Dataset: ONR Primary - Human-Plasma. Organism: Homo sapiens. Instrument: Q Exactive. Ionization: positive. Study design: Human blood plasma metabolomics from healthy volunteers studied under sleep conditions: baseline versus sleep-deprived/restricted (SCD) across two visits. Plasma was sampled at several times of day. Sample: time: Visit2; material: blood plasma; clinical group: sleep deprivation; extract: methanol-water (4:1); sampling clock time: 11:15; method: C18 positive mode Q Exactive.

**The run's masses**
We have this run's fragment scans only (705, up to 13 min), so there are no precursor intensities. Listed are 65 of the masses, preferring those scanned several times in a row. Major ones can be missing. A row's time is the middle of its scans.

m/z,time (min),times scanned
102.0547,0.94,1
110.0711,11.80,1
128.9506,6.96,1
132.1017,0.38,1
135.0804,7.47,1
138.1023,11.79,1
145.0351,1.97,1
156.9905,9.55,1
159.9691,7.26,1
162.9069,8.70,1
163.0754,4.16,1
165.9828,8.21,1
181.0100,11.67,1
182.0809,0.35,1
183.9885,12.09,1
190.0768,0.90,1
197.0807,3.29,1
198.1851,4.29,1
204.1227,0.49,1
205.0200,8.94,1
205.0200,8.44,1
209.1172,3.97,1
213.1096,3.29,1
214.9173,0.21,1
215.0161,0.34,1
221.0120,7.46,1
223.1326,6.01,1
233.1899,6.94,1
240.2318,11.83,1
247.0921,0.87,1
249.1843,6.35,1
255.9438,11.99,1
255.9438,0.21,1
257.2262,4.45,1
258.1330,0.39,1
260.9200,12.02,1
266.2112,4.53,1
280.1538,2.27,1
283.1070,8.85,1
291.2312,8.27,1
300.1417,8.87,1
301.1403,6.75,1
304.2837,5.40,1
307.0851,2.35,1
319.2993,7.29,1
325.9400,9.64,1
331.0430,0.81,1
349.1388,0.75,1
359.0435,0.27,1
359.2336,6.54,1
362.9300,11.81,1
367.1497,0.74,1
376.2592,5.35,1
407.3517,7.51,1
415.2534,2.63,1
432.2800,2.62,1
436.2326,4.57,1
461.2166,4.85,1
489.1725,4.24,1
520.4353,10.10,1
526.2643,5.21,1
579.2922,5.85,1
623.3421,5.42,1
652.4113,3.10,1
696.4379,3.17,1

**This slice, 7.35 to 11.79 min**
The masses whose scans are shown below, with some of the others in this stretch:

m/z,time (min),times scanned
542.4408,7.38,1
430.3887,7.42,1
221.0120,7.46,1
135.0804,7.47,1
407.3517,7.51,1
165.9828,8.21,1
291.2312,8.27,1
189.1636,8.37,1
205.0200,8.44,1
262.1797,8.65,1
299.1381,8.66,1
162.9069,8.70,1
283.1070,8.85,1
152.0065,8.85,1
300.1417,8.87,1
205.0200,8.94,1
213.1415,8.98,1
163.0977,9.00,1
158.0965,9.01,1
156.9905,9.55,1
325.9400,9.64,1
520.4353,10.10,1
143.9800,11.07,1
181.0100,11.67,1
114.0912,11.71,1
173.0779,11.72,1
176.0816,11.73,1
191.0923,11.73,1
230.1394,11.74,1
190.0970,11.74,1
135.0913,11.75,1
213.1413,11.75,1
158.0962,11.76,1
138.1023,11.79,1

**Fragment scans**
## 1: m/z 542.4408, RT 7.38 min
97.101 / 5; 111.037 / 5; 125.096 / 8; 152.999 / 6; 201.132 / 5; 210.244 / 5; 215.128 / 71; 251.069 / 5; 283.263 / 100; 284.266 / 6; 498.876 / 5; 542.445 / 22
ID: Best ion formula, uncertain: C31H60NO6+. Confidence 0.67.
Candidates for C31H60NO6 [M]+, with the chance of each:
CCCCCCCCCCCCCCCC(=O)OCC[N+](C)(C)CCOC(=O)CCCCCCCC(=O)O (in silico) 15%
something else 85%
Fragment ions:
97.101 = C7H13+
125.096 = C8H13O+
215.128 = C11H19O4+
283.263 = C18H35O2+
542.445 = C31H60NO6+ (precursor)

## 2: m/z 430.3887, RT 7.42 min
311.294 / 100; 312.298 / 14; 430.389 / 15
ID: Tentatively bis(2-hydroxyethyl)-methyl-(2-octadecanoyloxyethyl)azanium, CCCCCCCCCCCCCCCCCC(=O)OCC[N+](C)(CCO)CCO or a related isomer (C25H52NO4, [M]+). Confidence 0.61.
Fragment ions:
311.294 = C20H39O2+
430.389 = C25H52NO4+ (precursor)

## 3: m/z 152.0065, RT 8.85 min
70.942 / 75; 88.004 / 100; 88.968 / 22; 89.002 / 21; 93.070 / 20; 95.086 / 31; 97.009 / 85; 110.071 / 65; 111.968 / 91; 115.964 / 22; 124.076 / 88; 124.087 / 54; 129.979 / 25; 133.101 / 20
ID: Not annotated.

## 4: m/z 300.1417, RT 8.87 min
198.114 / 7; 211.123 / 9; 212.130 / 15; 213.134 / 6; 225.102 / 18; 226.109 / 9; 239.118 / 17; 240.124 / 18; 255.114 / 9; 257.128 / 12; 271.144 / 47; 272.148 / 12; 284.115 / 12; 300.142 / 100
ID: Best ion formula, uncertain: C17H19N2O3+. The selected precursor is its M+1 isotope peak. Confidence 0.76.

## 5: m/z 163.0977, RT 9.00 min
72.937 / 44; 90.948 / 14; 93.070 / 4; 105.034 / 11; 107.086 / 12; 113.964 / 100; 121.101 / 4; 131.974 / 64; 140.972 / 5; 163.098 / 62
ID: Best ion formula, uncertain: C8H11N4+. The call may need more than this one scan. Some main peaks are unassigned, so the spectrum may be mixed.

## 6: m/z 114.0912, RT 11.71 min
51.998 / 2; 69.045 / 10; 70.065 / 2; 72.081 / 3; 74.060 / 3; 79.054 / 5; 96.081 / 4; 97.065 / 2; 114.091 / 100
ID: C6H12NO+; most likely C6H11NO as [M+H]+. No structure assigned. Confidence 0.84.
Candidates for C6H11NO [M+H]+, with the chance of each:
Caprolactam, OC1=NCCCCC1 37%
something else 63%
Fragment ions:
70.065 = C4H8N+ loss of C2H4O
72.081 = C4H10N+ loss of C2H2O
74.060 = C3H8NO+ loss of C3H4
79.054 = C6H7+ loss of H2O + NH3
96.081 = C6H10N+ loss of H2O
97.065 = C6H9O+ loss of NH3
114.091 = C6H12NO+ (precursor)

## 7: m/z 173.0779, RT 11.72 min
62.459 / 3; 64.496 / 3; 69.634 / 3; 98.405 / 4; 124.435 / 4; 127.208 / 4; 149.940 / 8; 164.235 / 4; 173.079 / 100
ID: Likely inorganic or metal-containing ion. A better scan would help confirm this. Confidence 0.78.

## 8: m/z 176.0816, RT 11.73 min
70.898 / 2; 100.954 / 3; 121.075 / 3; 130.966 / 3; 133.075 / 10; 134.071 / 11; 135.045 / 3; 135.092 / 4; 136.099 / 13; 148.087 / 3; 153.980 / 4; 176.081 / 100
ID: The ion is C9H10N3O+. A better scan would help confirm this.

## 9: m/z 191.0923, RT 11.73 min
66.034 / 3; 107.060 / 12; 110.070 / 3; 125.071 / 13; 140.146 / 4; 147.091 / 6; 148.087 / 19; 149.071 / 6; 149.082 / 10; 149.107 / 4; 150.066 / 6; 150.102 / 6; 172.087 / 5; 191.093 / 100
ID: C9H11N4O+; most likely C9H10N4O as [M+H]+. No structure assigned. Confidence 0.70.
Fragment ions:
66.034 = C4H4N+
107.060 = C6H7N2+ loss of C3H4N2O
110.070 = C5H8N3+ loss of C4H3NO
125.071 = C6H9N2O+ loss of C3H2N2
148.087 = C8H10N3+ loss of HNCO
149.071 = C8H9N2O+ loss of CH2N2
149.082 = C7H9N4+ loss of C2H2O
150.066 = C7H8N3O+ loss of C2H3N
191.093 = C9H11N4O+ (precursor)

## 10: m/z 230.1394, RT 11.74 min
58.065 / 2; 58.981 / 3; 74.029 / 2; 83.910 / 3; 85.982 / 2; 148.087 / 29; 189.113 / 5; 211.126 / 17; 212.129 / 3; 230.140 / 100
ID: C12H16N5+; most likely C12H15N5 as [M+H]+. No structure assigned. A better scan would help confirm this. Confidence 0.77.
Fragment ions:
58.065 = C3H8N+
148.087 = C8H10N3+ loss of C4H6N2
189.113 = C10H13N4+ loss of C2H3N
230.140 = C12H16N5+ (precursor)

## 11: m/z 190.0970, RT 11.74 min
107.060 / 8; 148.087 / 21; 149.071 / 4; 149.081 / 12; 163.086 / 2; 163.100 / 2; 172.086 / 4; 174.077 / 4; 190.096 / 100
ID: C10H12N3O+; most likely C10H11N3O as [M+H]+. No structure assigned. Confidence 0.75.
Candidates for C10H11N3O [M+H]+, with the chance of each:
Cc1cc(C)n2c(=O)cc(C)nc2n1 (in silico) 10%
something else 90%
Fragment ions:
107.060 = C6H7N2+ loss of C4H5NO
148.087 = C8H10N3+ loss of C2H2O
149.071 = C8H9N2O+ loss of C2H3N
163.086 = C9H11N2O+ loss of HCN
172.086 = C10H10N3+ loss of H2O
190.096 = C10H12N3O+ (precursor)

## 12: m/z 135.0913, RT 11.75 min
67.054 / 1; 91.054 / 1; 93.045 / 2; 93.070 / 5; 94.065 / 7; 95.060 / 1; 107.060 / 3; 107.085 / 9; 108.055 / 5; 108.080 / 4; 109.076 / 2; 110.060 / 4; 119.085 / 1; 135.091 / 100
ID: The ion is C8H11N2+. Confidence 1.00.
Fragment ions:
67.054 = C5H7+ loss of C3H4N2
91.054 = C7H7+ loss of CH4N2
93.045 = C5H5N2+ loss of C3H6
93.070 = C7H9+ loss of CH2N2
94.065 = C6H8N+ loss of C2H3N
95.060 = C5H7N2+ loss of C3H4
107.060 = C6H7N2+ loss of C2H4
108.080 = C7H10N+ loss of HCN
109.076 = C6H9N2+ loss of C2H2
135.091 = C8H11N2+ (precursor)

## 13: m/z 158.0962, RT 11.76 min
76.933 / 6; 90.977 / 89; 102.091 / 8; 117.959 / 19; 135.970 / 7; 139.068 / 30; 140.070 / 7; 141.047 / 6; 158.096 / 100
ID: Likely inorganic or metal-containing ion. A better scan would help confirm this. Confidence 0.78.

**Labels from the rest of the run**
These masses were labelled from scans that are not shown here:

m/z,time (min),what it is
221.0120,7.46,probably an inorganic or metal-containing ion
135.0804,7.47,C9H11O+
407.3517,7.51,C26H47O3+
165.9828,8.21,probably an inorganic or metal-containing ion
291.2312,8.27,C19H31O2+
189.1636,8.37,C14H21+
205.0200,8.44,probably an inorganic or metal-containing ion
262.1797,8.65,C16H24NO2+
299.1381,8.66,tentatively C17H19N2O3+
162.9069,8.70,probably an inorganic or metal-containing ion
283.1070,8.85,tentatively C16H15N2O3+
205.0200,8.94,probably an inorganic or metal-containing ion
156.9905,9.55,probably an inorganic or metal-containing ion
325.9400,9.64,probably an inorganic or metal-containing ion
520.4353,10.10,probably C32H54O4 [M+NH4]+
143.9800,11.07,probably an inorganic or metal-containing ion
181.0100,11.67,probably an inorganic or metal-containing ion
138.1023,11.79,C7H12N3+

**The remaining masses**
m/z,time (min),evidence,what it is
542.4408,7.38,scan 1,tentatively C31H60NO6+
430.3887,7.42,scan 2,"tentatively bis(2-hydroxyethyl)-methyl-(2-octadecanoyloxyethyl)azanium or an isomer, C25H52NO4 [M]+, usually a lab contaminant"
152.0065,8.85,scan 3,unknown
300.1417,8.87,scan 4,perhaps an isotope peak of C17H19N2O3+
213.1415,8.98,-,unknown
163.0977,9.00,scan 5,tentatively C8H11N4+ (the spectrum may be mixed)
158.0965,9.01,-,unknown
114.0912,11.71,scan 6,probably C6H11NO [M+H]+
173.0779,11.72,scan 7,probably an inorganic or metal-containing ion
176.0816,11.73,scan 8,probably C9H10N3O+
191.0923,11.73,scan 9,probably C9H10N4O [M+H]+
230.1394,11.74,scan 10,probably C12H15N5 [M+H]+
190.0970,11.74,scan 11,probably C10H11N3O [M+H]+
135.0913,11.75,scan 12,C8H11N2+
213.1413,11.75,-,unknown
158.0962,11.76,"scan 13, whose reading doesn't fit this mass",unknown